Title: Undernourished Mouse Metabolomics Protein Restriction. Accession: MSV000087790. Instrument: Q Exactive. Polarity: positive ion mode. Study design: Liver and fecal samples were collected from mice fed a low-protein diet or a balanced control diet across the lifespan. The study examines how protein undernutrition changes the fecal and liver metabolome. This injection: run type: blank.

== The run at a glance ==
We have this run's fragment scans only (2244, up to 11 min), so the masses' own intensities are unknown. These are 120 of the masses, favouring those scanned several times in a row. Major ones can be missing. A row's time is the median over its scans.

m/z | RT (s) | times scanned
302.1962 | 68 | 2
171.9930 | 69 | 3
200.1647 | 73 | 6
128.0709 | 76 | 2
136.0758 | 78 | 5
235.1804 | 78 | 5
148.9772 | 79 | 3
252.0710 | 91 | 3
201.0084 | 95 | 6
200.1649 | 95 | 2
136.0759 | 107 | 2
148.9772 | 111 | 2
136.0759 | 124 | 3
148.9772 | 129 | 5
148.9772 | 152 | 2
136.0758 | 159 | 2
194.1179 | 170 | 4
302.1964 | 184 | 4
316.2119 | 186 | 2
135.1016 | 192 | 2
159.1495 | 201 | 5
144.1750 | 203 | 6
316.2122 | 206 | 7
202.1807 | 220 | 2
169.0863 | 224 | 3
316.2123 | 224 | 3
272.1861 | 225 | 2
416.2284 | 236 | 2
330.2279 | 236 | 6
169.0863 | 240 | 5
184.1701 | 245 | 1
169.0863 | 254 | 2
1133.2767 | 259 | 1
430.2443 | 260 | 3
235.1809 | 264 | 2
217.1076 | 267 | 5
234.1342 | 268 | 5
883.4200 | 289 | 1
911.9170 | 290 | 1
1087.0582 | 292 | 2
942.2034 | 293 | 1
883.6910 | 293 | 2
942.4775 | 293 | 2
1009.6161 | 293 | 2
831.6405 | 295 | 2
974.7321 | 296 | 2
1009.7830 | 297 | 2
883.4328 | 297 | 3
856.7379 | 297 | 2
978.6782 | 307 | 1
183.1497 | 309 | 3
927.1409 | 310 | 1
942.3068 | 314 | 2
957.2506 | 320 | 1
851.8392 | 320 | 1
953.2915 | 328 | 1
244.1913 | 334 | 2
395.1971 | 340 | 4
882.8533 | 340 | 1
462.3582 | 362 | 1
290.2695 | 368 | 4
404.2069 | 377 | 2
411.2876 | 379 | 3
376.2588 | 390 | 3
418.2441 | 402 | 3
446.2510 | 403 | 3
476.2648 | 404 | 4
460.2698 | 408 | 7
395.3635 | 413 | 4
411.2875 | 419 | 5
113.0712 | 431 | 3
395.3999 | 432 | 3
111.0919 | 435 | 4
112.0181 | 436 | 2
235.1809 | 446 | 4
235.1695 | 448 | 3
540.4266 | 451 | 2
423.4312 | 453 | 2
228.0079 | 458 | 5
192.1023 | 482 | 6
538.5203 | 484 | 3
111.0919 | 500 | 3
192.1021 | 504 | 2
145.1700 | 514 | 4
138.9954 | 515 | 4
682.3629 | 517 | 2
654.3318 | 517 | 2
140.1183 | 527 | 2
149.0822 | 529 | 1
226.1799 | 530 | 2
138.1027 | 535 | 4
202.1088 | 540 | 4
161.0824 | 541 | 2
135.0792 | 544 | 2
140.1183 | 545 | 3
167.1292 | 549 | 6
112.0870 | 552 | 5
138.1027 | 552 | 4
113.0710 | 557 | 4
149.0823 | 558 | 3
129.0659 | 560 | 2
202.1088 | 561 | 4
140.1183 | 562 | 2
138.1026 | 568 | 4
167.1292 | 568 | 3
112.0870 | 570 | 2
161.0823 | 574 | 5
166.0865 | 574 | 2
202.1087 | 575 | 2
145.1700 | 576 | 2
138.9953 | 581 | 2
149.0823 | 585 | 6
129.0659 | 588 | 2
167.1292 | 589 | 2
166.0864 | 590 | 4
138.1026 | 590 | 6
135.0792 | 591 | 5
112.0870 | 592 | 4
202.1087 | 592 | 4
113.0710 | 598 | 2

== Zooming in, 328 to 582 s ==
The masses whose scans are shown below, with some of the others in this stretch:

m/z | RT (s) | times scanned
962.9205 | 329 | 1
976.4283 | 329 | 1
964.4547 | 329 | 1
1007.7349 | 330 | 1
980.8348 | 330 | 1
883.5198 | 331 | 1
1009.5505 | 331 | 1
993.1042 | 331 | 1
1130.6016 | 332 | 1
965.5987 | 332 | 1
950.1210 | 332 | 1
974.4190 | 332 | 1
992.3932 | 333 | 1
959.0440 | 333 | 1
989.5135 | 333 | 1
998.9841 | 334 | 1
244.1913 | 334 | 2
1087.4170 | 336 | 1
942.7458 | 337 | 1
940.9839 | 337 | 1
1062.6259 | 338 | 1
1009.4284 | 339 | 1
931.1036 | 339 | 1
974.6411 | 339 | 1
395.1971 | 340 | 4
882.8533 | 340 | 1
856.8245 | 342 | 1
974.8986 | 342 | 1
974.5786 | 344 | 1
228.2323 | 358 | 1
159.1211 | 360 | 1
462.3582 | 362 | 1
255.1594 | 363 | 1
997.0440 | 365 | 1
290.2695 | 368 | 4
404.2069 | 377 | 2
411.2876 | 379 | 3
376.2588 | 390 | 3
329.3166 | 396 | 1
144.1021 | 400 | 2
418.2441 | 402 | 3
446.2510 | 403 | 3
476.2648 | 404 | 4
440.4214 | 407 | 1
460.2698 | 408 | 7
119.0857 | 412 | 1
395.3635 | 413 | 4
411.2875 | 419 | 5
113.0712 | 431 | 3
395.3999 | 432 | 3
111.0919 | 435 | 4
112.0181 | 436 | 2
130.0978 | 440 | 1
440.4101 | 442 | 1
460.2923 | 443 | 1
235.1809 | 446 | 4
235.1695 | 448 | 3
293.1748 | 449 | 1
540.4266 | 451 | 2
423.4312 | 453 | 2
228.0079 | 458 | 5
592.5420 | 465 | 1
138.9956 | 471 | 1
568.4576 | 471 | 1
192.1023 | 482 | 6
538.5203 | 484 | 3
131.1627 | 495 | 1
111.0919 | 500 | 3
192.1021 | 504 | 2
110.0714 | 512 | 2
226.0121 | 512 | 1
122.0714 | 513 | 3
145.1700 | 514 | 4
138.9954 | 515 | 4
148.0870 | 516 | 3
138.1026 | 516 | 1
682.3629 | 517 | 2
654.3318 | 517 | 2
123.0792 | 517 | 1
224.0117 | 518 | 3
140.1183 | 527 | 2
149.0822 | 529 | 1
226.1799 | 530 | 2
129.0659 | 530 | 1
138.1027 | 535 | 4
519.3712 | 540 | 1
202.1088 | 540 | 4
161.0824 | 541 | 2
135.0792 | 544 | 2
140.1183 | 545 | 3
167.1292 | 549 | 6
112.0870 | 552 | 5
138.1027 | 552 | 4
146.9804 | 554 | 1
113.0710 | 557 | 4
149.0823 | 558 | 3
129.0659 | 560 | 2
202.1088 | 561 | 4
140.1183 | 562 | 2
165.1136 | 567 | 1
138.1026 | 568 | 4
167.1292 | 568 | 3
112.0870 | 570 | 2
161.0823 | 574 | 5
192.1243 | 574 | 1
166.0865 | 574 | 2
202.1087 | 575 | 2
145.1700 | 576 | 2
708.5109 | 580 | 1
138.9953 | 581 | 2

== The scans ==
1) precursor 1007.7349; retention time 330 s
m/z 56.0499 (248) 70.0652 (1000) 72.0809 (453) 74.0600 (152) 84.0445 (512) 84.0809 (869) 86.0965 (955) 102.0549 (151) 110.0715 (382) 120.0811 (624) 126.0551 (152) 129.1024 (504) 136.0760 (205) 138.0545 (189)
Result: Fragments with one fitting formula: 136.0760 C8H10NO+, 129.1024 C6H13N2O+, 120.0811 C8H10N+, 102.0549 C4H8NO2+, 86.0965 C5H12N+, 84.0809 C5H10N+, 84.0445 C4H6NO+, 74.0600 C3H8NO+, 72.0809 C4H10N+, 70.0652 C4H8N+, 56.0499 C3H6N+. Often a marker: 136.0760 (tyrosine immonium), 120.0811 (phenylalanine immonium), 86.0965 (leucine or isoleucine immonium); isomers are possible.

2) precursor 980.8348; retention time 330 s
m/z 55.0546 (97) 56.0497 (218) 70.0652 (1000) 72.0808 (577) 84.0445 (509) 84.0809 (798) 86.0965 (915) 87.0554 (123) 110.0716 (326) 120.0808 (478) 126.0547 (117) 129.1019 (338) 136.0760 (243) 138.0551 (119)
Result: Fragments with one fitting formula: 136.0760 C8H10NO+, 120.0808 C8H10N+, 87.0554 C3H7N2O+, 86.0965 C5H12N+, 84.0809 C5H10N+, 84.0445 C4H6NO+, 72.0808 C4H10N+, 70.0652 C4H8N+, 56.0497 C3H6N+, 55.0546 C4H7+. Often a marker: 136.0760 (tyrosine immonium), 120.0808 (phenylalanine immonium), 86.0965 (leucine or isoleucine immonium); isomers are possible.

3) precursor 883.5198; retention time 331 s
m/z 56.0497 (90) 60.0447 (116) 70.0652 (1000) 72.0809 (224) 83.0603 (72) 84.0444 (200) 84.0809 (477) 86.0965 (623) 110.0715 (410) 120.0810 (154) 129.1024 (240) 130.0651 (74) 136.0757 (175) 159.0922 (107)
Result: Fragments with one fitting formula: 130.0651 C9H8N+, 120.0810 C8H10N+, 86.0965 C5H12N+, 84.0809 C5H10N+, 84.0444 C4H6NO+, 83.0603 C4H7N2+, 72.0809 C4H10N+, 70.0652 C4H8N+, 60.0447 C2H6NO+, 56.0497 C3H6N+. Often a marker: 120.0810 (phenylalanine immonium), 86.0965 (leucine or isoleucine immonium), 84.0809 (lysine or pipecolate immonium); isomers are possible.

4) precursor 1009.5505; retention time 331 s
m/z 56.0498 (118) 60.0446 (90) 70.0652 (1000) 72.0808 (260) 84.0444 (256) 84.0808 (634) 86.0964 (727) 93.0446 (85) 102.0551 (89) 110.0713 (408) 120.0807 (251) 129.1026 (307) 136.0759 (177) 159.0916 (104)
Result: Fragments with one fitting formula: 159.0916 C10H11N2+, 136.0759 C8H10NO+, 129.1026 C6H13N2O+, 120.0807 C8H10N+, 102.0551 C4H8NO2+, 93.0446 C5H5N2+, 86.0964 C5H12N+, 84.0808 C5H10N+, 84.0444 C4H6NO+, 72.0808 C4H10N+, 70.0652 C4H8N+, 60.0446 C2H6NO+, 56.0498 C3H6N+. Often a marker: 136.0759 (tyrosine immonium), 120.0807 (phenylalanine immonium), 86.0964 (leucine or isoleucine immonium); isomers are possible.

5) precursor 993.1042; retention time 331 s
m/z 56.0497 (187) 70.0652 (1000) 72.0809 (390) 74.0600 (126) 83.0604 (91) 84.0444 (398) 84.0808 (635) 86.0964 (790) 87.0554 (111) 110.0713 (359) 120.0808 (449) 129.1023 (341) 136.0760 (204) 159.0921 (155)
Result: Fragments with one fitting formula: 136.0760 C8H10NO+, 120.0808 C8H10N+, 87.0554 C3H7N2O+, 86.0964 C5H12N+, 84.0808 C5H10N+, 84.0444 C4H6NO+, 83.0604 C4H7N2+, 74.0600 C3H8NO+, 72.0809 C4H10N+, 70.0652 C4H8N+, 56.0497 C3H6N+. Often a marker: 136.0760 (tyrosine immonium), 120.0808 (phenylalanine immonium), 86.0964 (leucine or isoleucine immonium); isomers are possible.

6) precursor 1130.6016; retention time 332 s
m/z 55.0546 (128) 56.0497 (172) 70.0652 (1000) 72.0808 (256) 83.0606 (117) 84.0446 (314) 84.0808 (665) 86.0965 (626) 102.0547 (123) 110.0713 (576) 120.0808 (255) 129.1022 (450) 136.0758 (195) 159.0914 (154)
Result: Fragments with one fitting formula: 159.0914 C10H11N2+, 120.0808 C8H10N+, 102.0547 C4H8NO2+, 86.0965 C5H12N+, 84.0808 C5H10N+, 84.0446 C4H6NO+, 83.0606 C4H7N2+, 72.0808 C4H10N+, 70.0652 C4H8N+, 56.0497 C3H6N+, 55.0546 C4H7+. Often a marker: 159.0914 (tryptophan immonium), 120.0808 (phenylalanine immonium), 86.0965 (leucine or isoleucine immonium); isomers are possible.

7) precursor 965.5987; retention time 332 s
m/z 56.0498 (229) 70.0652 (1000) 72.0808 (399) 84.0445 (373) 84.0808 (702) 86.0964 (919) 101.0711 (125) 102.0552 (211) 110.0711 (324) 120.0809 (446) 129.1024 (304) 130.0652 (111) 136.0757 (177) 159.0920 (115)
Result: Fragments with one fitting formula: 159.0920 C10H11N2+, 130.0652 C9H8N+, 129.1024 C6H13N2O+, 120.0809 C8H10N+, 110.0711 C5H8N3+, 102.0552 C4H8NO2+, 101.0711 C4H9N2O+, 86.0964 C5H12N+, 84.0808 C5H10N+, 84.0445 C4H6NO+, 72.0808 C4H10N+, 70.0652 C4H8N+, 56.0498 C3H6N+. Often a marker: 120.0809 (phenylalanine immonium), 110.0711 (histidine immonium), 86.0964 (leucine or isoleucine immonium); isomers are possible.

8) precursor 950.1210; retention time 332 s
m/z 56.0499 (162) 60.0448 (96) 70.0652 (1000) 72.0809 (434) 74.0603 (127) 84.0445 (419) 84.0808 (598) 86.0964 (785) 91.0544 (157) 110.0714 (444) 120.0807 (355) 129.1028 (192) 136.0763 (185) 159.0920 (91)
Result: Fragments with one fitting formula: 159.0920 C10H11N2+, 136.0763 C8H10NO+, 129.1028 C6H13N2O+, 120.0807 C8H10N+, 91.0544 C7H7+, 86.0964 C5H12N+, 84.0808 C5H10N+, 84.0445 C4H6NO+, 74.0603 C3H8NO+, 72.0809 C4H10N+, 70.0652 C4H8N+, 60.0448 C2H6NO+, 56.0499 C3H6N+. Often a marker: 136.0763 (tyrosine immonium), 120.0807 (phenylalanine immonium), 91.0544 (benzyl or tropylium); isomers are possible.

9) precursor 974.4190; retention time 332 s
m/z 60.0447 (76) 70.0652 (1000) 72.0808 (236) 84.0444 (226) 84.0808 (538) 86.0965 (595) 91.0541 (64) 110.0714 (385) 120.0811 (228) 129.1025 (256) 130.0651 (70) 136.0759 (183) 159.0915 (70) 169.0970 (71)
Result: Fragments with one fitting formula: 159.0915 C10H11N2+, 136.0759 C8H10NO+, 130.0651 C9H8N+, 129.1025 C6H13N2O+, 120.0811 C8H10N+, 91.0541 C7H7+, 86.0965 C5H12N+, 84.0808 C5H10N+, 84.0444 C4H6NO+, 72.0808 C4H10N+, 70.0652 C4H8N+, 60.0447 C2H6NO+. Often a marker: 136.0759 (tyrosine immonium), 120.0811 (phenylalanine immonium), 86.0965 (leucine or isoleucine immonium); isomers are possible.

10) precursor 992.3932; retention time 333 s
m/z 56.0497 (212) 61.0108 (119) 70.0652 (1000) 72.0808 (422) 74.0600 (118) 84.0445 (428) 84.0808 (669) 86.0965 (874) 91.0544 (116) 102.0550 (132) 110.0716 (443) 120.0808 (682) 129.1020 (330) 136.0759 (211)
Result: Fragments with one fitting formula: 136.0759 C8H10NO+, 120.0808 C8H10N+, 102.0550 C4H8NO2+, 91.0544 C7H7+, 86.0965 C5H12N+, 84.0808 C5H10N+, 84.0445 C4H6NO+, 74.0600 C3H8NO+, 72.0808 C4H10N+, 70.0652 C4H8N+, 56.0497 C3H6N+. Often a marker: 136.0759 (tyrosine immonium), 120.0808 (phenylalanine immonium), 86.0965 (leucine or isoleucine immonium); isomers are possible.

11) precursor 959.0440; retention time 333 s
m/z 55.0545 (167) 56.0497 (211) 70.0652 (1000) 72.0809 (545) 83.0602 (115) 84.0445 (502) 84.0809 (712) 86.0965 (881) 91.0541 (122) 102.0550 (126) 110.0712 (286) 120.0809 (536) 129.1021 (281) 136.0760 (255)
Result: Fragments with one fitting formula: 136.0760 C8H10NO+, 120.0809 C8H10N+, 110.0712 C5H8N3+, 102.0550 C4H8NO2+, 91.0541 C7H7+, 86.0965 C5H12N+, 84.0809 C5H10N+, 84.0445 C4H6NO+, 83.0602 C4H7N2+, 72.0809 C4H10N+, 70.0652 C4H8N+, 56.0497 C3H6N+, 55.0545 C4H7+. Often a marker: 136.0760 (tyrosine immonium), 120.0809 (phenylalanine immonium), 110.0712 (histidine immonium); isomers are possible.

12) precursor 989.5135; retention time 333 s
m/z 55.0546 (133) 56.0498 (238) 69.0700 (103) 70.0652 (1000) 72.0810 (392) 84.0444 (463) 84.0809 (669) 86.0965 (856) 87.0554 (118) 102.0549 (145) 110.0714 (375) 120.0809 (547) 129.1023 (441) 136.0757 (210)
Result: Fragments with one fitting formula: 120.0809 C8H10N+, 102.0549 C4H8NO2+, 87.0554 C3H7N2O+, 86.0965 C5H12N+, 84.0809 C5H10N+, 84.0444 C4H6NO+, 72.0810 C4H10N+, 70.0652 C4H8N+, 69.0700 C5H9+, 56.0498 C3H6N+, 55.0546 C4H7+. Often a marker: 120.0809 (phenylalanine immonium), 86.0965 (leucine or isoleucine immonium), 84.0809 (lysine or pipecolate immonium); isomers are possible.

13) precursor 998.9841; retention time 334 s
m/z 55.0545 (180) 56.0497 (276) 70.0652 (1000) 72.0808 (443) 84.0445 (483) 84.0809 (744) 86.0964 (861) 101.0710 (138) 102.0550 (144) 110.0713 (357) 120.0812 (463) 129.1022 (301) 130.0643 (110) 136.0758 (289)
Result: Fragments with one fitting formula: 130.0643 C9H8N+, 120.0812 C8H10N+, 102.0550 C4H8NO2+, 101.0710 C4H9N2O+, 86.0964 C5H12N+, 84.0809 C5H10N+, 84.0445 C4H6NO+, 72.0808 C4H10N+, 70.0652 C4H8N+, 56.0497 C3H6N+, 55.0545 C4H7+. Often a marker: 120.0812 (phenylalanine immonium), 86.0964 (leucine or isoleucine immonium), 84.0809 (lysine or pipecolate immonium); isomers are possible.

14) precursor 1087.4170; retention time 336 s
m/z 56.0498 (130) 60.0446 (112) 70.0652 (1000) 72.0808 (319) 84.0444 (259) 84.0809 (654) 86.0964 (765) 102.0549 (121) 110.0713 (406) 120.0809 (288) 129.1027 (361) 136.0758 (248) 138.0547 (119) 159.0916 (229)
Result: Fragments with one fitting formula: 159.0916 C10H11N2+, 129.1027 C6H13N2O+, 120.0809 C8H10N+, 102.0549 C4H8NO2+, 86.0964 C5H12N+, 84.0809 C5H10N+, 84.0444 C4H6NO+, 72.0808 C4H10N+, 70.0652 C4H8N+, 60.0446 C2H6NO+, 56.0498 C3H6N+. Often a marker: 159.0916 (tryptophan immonium), 120.0809 (phenylalanine immonium), 86.0964 (leucine or isoleucine immonium); isomers are possible.

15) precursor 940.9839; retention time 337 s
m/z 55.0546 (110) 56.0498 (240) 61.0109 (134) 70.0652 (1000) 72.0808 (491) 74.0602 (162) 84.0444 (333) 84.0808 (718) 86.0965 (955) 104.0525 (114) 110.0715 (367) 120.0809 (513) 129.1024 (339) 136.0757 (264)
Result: Fragments with one fitting formula: 129.1024 C6H13N2O+, 120.0809 C8H10N+, 86.0965 C5H12N+, 84.0808 C5H10N+, 84.0444 C4H6NO+, 74.0602 C3H8NO+, 72.0808 C4H10N+, 70.0652 C4H8N+, 56.0498 C3H6N+, 55.0546 C4H7+. Often a marker: 120.0809 (phenylalanine immonium), 86.0965 (leucine or isoleucine immonium), 84.0808 (lysine or pipecolate immonium); isomers are possible.

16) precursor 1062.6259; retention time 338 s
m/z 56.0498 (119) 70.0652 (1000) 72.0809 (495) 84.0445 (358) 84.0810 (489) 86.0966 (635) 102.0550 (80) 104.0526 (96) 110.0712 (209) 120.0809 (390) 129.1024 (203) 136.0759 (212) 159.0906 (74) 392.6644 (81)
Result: Fragments with one fitting formula: 136.0759 C8H10NO+, 129.1024 C6H13N2O+, 120.0809 C8H10N+, 102.0550 C4H8NO2+, 86.0966 C5H12N+, 84.0810 C5H10N+, 84.0445 C4H6NO+, 72.0809 C4H10N+, 70.0652 C4H8N+, 56.0498 C3H6N+. Often a marker: 136.0759 (tyrosine immonium), 120.0809 (phenylalanine immonium), 86.0966 (leucine or isoleucine immonium); isomers are possible.

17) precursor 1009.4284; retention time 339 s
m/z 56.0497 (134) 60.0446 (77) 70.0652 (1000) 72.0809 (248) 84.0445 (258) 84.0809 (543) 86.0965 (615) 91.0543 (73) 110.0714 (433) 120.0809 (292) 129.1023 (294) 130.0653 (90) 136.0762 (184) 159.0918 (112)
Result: Fragments with one fitting formula: 159.0918 C10H11N2+, 136.0762 C8H10NO+, 130.0653 C9H8N+, 120.0809 C8H10N+, 91.0543 C7H7+, 86.0965 C5H12N+, 84.0809 C5H10N+, 84.0445 C4H6NO+, 72.0809 C4H10N+, 70.0652 C4H8N+, 60.0446 C2H6NO+, 56.0497 C3H6N+. Often a marker: 136.0762 (tyrosine immonium), 120.0809 (phenylalanine immonium), 86.0965 (leucine or isoleucine immonium); isomers are possible.

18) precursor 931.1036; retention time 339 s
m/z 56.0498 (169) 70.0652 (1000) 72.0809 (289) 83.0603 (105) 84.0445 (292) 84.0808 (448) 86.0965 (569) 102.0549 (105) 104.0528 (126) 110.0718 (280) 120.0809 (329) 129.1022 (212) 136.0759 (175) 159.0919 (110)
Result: Fragments with one fitting formula: 159.0919 C10H11N2+, 136.0759 C8H10NO+, 120.0809 C8H10N+, 102.0549 C4H8NO2+, 86.0965 C5H12N+, 84.0808 C5H10N+, 84.0445 C4H6NO+, 83.0603 C4H7N2+, 72.0809 C4H10N+, 70.0652 C4H8N+, 56.0498 C3H6N+. Often a marker: 136.0759 (tyrosine immonium), 120.0809 (phenylalanine immonium), 86.0965 (leucine or isoleucine immonium); isomers are possible.

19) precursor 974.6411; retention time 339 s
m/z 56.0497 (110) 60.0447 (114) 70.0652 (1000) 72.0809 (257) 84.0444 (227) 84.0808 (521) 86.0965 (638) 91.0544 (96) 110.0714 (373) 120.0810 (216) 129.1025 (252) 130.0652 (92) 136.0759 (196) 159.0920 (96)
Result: Fragments with one fitting formula: 159.0920 C10H11N2+, 136.0759 C8H10NO+, 130.0652 C9H8N+, 129.1025 C6H13N2O+, 120.0810 C8H10N+, 91.0544 C7H7+, 86.0965 C5H12N+, 84.0808 C5H10N+, 84.0444 C4H6NO+, 72.0809 C4H10N+, 70.0652 C4H8N+, 60.0447 C2H6NO+, 56.0497 C3H6N+. Often a marker: 136.0759 (tyrosine immonium), 120.0810 (phenylalanine immonium), 86.0965 (leucine or isoleucine immonium); isomers are possible.

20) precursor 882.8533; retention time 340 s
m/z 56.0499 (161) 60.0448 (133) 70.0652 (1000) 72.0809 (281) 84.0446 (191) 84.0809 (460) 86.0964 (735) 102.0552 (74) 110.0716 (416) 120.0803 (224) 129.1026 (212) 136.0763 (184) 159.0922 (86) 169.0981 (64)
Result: Fragments with one fitting formula: 136.0763 C8H10NO+, 129.1026 C6H13N2O+, 120.0803 C8H10N+, 102.0552 C4H8NO2+, 86.0964 C5H12N+, 84.0809 C5H10N+, 84.0446 C4H6NO+, 72.0809 C4H10N+, 70.0652 C4H8N+, 60.0448 C2H6NO+, 56.0499 C3H6N+. Often a marker: 136.0763 (tyrosine immonium), 120.0803 (phenylalanine immonium), 86.0964 (leucine or isoleucine immonium); isomers are possible.

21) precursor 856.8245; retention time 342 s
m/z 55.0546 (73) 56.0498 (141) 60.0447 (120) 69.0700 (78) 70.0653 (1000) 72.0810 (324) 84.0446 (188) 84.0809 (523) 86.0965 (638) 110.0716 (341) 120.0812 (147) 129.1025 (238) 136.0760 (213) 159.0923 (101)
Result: Fragments with one fitting formula: 136.0760 C8H10NO+, 129.1025 C6H13N2O+, 120.0812 C8H10N+, 86.0965 C5H12N+, 84.0809 C5H10N+, 84.0446 C4H6NO+, 72.0810 C4H10N+, 70.0653 C4H8N+, 69.0700 C5H9+, 60.0447 C2H6NO+, 56.0498 C3H6N+, 55.0546 C4H7+. Often a marker: 136.0760 (tyrosine immonium), 86.0965 (leucine or isoleucine immonium), 84.0809 (lysine or pipecolate immonium); isomers are possible.

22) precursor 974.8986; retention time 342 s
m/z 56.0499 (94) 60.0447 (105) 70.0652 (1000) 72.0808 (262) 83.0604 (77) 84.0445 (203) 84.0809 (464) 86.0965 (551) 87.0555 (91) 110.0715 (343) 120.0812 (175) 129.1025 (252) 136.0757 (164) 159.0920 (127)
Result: Fragments with one fitting formula: 159.0920 C10H11N2+, 129.1025 C6H13N2O+, 120.0812 C8H10N+, 87.0555 C3H7N2O+, 86.0965 C5H12N+, 84.0809 C5H10N+, 84.0445 C4H6NO+, 83.0604 C4H7N2+, 72.0808 C4H10N+, 70.0652 C4H8N+, 60.0447 C2H6NO+, 56.0499 C3H6N+. Often a marker: 120.0812 (phenylalanine immonium), 86.0965 (leucine or isoleucine immonium), 84.0809 (lysine or pipecolate immonium); isomers are possible.

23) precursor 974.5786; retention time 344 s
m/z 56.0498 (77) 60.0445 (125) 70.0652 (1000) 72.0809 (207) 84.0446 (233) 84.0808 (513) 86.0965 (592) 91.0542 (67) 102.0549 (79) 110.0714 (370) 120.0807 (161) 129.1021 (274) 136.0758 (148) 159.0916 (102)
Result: Fragments with one fitting formula: 159.0916 C10H11N2+, 120.0807 C8H10N+, 102.0549 C4H8NO2+, 91.0542 C7H7+, 86.0965 C5H12N+, 84.0808 C5H10N+, 84.0446 C4H6NO+, 72.0809 C4H10N+, 70.0652 C4H8N+, 60.0445 C2H6NO+, 56.0498 C3H6N+. Often a marker: 120.0807 (phenylalanine immonium), 86.0965 (leucine or isoleucine immonium), 84.0808 (lysine or pipecolate immonium); isomers are possible.

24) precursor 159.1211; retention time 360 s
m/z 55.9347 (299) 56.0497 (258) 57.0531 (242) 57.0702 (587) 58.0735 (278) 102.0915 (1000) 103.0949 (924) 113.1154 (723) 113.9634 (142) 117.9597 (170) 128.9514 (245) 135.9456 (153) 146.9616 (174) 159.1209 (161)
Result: Composition C8H16NO2+; not identified further. The selected precursor is its M+1 isotope peak.

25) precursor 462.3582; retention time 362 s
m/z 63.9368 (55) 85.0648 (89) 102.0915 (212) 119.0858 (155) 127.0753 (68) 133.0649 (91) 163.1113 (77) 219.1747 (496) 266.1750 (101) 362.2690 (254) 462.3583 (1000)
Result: Ion C28H48NO4+, likely [M+H]+ of C28H47NO4; structure open.
Peaks: m/z 462.3583 precursor; m/z 362.2690 C22H36NO3+; m/z 266.1750 C15H24NO3+; m/z 219.1747 C15H23O+; m/z 163.1113 C11H15O+; m/z 133.0649 C9H9O+; m/z 127.0753 C7H11O2+; m/z 119.0858 C9H11+; m/z 102.0915 C5H12NO+; m/z 85.0648 C5H9O+
Possible structures for C28H47NO4 [M+H]+ (probability): CCCCc1cc(CCC(=O)OCCN2C(C)(C)CC(O)CC2(C)C)cc(CCCC)c1O, p=0.21; CC(C)(C)c1cc(CCC(=O)OCCN2C(C)(C)CC(O)CC2(C)C)cc(C(C)(C)C)c1O (in silico), p=0.09; CC(C)(C)c1cc(CCC(=O)OC2CC(C)(C)N(CCO)C(C)(C)C2)cc(C(C)(C)C)c1O, p=0.08; something else, p=0.62

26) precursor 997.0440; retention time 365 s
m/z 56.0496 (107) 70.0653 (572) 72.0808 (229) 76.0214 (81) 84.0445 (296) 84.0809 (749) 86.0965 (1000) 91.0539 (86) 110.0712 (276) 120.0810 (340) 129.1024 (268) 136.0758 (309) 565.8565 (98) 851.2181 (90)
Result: Fragments with one fitting formula: 129.1024 C6H13N2O+, 120.0810 C8H10N+, 91.0539 C7H7+, 86.0965 C5H12N+, 84.0809 C5H10N+, 84.0445 C4H6NO+, 72.0808 C4H10N+, 70.0653 C4H8N+, 56.0496 C3H6N+. Often a marker: 120.0810 (phenylalanine immonium), 86.0965 (leucine or isoleucine immonium), 84.0809 (lysine or pipecolate immonium); isomers are possible.

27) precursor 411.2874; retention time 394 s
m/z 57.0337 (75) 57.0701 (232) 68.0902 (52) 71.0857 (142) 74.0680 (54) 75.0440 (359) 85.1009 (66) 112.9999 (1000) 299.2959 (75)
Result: Tentatively mlpa(O-16:0), CCCCCCCCCCCCCCCCOCC(O)COP(=O)(O)OC or a related isomer (C20H43O6P, [M+H]+). Class: Glycerophospholipids.
Peaks: m/z 299.2959 C19H39O2+; m/z 112.9999 CH6O4P+; m/z 85.1009 C6H13+; m/z 75.0440 C3H7O2+; m/z 71.0857 C5H11+; m/z 57.0701 C4H9+; m/z 57.0337 C3H5O+

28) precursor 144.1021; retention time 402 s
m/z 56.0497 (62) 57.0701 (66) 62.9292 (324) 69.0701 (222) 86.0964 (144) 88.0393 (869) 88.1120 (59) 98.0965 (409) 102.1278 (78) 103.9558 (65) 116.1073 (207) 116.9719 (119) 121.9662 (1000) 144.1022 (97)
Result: Ion formula probably C7H14NO2+.
Peaks: m/z 144.1022 precursor; m/z 116.1073 C6H14NO+ loss of CO; m/z 98.0965 C6H12N+ loss of CH2O2; m/z 88.1120 C5H14N+ loss of C2O2; m/z 88.0393 C3H6NO2+ loss of C4H8; m/z 86.0964 C5H12N+ loss of C2H2O2; m/z 69.0701 C5H9+ loss of C2H5NO2; m/z 57.0701 C4H9+ loss of C3H5NO2; m/z 56.0497 C3H6N+ loss of C4H8O2

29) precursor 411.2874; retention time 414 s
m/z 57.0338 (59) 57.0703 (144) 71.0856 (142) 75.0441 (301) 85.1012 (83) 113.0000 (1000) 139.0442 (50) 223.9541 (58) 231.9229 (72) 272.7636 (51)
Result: Tentatively mlpa(O-16:0), CCCCCCCCCCCCCCCCOCC(O)COP(=O)(O)OC or a related isomer (C20H43O6P, [M+H]+). Class: Glycerophospholipids.
Peaks: m/z 113.0000 CH6O4P+; m/z 85.1012 C6H13+; m/z 75.0441 C3H7O2+; m/z 71.0856 C5H11+; m/z 57.0703 C4H9+; m/z 57.0338 C3H5O+

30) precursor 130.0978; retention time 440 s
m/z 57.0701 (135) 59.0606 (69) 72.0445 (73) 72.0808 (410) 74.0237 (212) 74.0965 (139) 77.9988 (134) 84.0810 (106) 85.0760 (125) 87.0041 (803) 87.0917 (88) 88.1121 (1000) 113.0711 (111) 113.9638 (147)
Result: Ion C5H12N3O+, likely [M+H]+ of C5H11N3O; structure open.

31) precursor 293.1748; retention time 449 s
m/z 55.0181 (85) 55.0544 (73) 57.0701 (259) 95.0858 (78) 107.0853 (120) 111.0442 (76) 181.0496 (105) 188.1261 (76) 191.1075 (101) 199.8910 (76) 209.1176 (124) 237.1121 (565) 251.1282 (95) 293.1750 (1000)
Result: Ion C17H25O4+, likely [M+H]+ of C17H24O4; structure open.
Peaks: m/z 293.1750 precursor; m/z 251.1282 C14H19O4+ loss of C3H6; m/z 237.1121 C13H17O4+ loss of C4H8; m/z 209.1176 C12H17O3+ loss of C5H8O; m/z 191.1075 C12H15O2+; m/z 181.0496 C9H9O4+; m/z 111.0442 C6H7O2+; m/z 107.0853 C8H11+; m/z 95.0858 C7H11+; m/z 57.0701 C4H9+; m/z 55.0544 C4H7+; m/z 55.0181 C3H3O+
Possible structures for C17H24O4 [M+H]+ (probability): CCCCCCC1=C(O)C(=O)C(CC=C(C)C)=C(O)C1=O (in silico), p=0.12; something else, p=0.88

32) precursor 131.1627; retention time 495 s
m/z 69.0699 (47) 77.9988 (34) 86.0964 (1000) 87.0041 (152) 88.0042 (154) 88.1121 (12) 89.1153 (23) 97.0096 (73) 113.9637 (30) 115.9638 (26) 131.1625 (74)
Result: Composition C8H20N+; not identified further. Class: Organonitrogen compounds. The selected precursor is its M+1 isotope peak.

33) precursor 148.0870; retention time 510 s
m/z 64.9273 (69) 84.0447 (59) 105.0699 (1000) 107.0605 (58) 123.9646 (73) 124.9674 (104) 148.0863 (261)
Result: Ion C8H10N3+, likely [M+H]+ of C8H9N3; structure open.

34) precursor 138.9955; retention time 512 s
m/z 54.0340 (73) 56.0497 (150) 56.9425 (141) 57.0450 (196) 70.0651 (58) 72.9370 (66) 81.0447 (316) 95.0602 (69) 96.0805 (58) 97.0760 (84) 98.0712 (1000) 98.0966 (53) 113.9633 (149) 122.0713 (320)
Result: Reads as iron adduct ion (FeC4H7N2+). A better scan would help confirm this.

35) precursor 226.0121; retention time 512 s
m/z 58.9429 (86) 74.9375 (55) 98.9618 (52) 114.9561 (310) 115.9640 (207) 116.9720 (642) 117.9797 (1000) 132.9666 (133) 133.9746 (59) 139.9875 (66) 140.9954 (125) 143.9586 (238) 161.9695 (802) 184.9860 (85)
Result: Likely inorganic or metal-containing ion.

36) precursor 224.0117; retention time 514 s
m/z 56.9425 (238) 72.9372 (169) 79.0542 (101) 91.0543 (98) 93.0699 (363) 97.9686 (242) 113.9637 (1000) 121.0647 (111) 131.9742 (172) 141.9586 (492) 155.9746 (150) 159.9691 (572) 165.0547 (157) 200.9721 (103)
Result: Likely inorganic or metal-containing ion.

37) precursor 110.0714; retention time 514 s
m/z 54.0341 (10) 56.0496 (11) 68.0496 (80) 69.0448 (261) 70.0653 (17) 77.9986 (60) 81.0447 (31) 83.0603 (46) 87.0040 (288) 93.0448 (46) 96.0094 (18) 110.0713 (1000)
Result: Composition C5H8N3+; not identified further.
Peaks: m/z 110.0713 precursor; m/z 93.0448 C5H5N2+ loss of NH3; m/z 83.0603 C4H7N2+ loss of HCN; m/z 81.0447 C4H5N2+ loss of CH3N; m/z 70.0653 C4H8N+ loss of CN2; m/z 69.0448 C3H5N2+ loss of C2H3N; m/z 68.0496 C4H6N+ loss of CH2N2

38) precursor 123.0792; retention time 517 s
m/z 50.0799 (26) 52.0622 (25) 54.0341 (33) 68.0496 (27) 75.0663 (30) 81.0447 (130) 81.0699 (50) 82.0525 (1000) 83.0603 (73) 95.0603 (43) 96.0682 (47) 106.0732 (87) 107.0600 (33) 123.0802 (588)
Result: Fragments with one fitting formula: 83.0603 C4H7N2+, 81.0699 C6H9+, 81.0447 C4H5N2+.

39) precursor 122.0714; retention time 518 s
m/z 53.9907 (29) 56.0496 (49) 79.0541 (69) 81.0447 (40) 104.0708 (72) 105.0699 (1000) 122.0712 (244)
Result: Composition C6H8N3+; not identified further. A better scan would help confirm this. Much of the strong signal is not assigned to this ion.

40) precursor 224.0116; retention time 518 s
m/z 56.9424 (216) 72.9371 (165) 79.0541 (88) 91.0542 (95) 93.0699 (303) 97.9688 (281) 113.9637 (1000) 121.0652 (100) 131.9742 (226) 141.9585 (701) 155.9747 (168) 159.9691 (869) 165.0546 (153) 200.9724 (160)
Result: Likely inorganic or metal-containing ion.

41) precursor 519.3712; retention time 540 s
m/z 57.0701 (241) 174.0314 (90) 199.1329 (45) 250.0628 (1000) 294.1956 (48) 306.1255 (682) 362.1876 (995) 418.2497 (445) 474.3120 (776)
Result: Precursor loses C2H7N to 474.3120. Fragments with one fitting formula: 57.0701 C4H9+. Ranked ion formulas (unconfirmed): C30H52N2O3P+, score 0.08.

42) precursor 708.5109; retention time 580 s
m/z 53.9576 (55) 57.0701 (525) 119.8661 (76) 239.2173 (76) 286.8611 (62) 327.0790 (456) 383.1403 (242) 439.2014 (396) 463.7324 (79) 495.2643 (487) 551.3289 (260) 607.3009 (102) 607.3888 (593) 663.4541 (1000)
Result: Precursor loses C2H7N to 663.4541. Fragments with one fitting formula: 57.0701 C4H9+.

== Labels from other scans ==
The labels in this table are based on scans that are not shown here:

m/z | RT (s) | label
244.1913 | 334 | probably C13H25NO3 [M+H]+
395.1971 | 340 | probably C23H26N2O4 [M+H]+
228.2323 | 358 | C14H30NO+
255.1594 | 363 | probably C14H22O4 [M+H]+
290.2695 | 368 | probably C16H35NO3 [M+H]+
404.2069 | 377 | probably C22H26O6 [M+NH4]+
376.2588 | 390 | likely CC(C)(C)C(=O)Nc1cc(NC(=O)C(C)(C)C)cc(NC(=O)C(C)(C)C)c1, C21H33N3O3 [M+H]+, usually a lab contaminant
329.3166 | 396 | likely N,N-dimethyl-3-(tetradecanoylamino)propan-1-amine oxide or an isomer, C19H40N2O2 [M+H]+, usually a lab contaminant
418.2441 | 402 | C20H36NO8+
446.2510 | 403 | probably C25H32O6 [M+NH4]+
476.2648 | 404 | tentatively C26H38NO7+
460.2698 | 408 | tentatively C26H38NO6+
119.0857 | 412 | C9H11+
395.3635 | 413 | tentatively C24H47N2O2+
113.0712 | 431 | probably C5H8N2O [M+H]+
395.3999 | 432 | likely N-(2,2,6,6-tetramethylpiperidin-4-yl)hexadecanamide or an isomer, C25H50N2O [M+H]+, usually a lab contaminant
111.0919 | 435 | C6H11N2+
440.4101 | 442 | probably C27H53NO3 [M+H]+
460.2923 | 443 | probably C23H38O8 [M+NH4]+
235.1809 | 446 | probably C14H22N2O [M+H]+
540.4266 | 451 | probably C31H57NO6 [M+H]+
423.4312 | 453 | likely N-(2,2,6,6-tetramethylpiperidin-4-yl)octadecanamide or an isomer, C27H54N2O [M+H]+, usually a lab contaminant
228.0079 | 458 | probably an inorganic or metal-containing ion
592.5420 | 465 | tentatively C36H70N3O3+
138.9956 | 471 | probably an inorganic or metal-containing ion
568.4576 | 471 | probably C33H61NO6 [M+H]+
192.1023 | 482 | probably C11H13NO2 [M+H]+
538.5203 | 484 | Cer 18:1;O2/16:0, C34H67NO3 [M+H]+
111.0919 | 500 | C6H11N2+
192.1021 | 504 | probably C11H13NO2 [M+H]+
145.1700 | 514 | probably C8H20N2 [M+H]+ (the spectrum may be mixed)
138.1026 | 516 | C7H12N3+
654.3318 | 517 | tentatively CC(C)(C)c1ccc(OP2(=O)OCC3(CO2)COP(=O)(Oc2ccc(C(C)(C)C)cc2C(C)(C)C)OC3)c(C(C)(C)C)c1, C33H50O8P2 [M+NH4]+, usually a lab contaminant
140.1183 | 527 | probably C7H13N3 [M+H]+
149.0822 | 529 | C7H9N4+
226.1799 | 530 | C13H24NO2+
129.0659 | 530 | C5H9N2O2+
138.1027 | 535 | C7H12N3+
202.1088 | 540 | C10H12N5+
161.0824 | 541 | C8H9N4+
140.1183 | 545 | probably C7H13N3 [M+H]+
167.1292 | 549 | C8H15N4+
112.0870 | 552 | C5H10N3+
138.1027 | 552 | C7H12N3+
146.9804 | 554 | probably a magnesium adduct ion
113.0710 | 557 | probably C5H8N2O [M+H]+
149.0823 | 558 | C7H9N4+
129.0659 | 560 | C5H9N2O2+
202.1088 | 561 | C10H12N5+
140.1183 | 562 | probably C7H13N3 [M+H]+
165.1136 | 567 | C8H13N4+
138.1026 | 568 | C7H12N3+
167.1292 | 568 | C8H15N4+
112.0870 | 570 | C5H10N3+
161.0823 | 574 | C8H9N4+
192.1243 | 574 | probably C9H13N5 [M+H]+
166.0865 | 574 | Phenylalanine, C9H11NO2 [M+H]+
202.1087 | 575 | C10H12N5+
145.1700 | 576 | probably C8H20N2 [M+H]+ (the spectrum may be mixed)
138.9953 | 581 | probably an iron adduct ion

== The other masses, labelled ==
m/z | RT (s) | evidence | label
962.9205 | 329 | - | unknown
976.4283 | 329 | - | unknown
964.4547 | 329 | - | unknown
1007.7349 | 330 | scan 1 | unknown
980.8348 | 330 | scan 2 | unknown
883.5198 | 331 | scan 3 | unknown
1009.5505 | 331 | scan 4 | unknown
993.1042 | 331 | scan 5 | unknown
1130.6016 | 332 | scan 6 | unknown
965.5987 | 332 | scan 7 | unknown
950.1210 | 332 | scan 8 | unknown
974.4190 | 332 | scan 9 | unknown
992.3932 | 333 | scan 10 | unknown
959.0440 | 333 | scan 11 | unknown
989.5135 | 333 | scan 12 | unknown
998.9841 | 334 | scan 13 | unknown
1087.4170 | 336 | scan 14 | unknown
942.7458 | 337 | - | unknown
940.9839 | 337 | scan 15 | unknown
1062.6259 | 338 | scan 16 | unknown
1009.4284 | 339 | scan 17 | unknown
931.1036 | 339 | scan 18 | unknown
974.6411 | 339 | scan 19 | unknown
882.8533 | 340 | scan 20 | unknown
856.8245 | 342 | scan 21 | unknown
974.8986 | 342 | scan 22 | unknown
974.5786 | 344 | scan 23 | unknown
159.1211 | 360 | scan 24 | perhaps an isotope peak of C8H16NO2+
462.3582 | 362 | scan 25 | probably C28H47NO4 [M+H]+
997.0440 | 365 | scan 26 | unknown
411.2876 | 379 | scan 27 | tentatively mlpa(O-16:0) or an isomer, C20H43O6P [M+H]+
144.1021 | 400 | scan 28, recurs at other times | tentatively C7H14NO2+ (perhaps background, or a peak's tail)
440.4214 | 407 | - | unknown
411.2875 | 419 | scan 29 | tentatively mlpa(O-16:0) or an isomer, C20H43O6P [M+H]+
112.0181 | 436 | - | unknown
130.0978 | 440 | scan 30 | probably C5H11N3O [M+H]+
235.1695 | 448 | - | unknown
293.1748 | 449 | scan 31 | probably C17H24O4 [M+H]+
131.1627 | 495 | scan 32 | perhaps an isotope peak of C8H20N+
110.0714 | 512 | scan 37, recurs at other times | C5H8N3+ (perhaps background, or a peak's tail)
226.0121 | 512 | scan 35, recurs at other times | probably an inorganic or metal-containing ion (perhaps background, or a peak's tail)
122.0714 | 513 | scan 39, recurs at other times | probably C6H8N3+ (the spectrum may be mixed) (perhaps background, or a peak's tail)
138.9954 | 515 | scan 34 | probably an iron adduct ion
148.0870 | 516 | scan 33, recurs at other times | probably C8H9N3 [M+H]+ (perhaps background, or a peak's tail)
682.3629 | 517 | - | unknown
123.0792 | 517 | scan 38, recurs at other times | unknown (perhaps background, or a peak's tail)
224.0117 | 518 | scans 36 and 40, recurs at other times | probably an inorganic or metal-containing ion (perhaps background, or a peak's tail)
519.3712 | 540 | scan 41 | unknown
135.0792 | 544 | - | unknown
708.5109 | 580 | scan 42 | unknown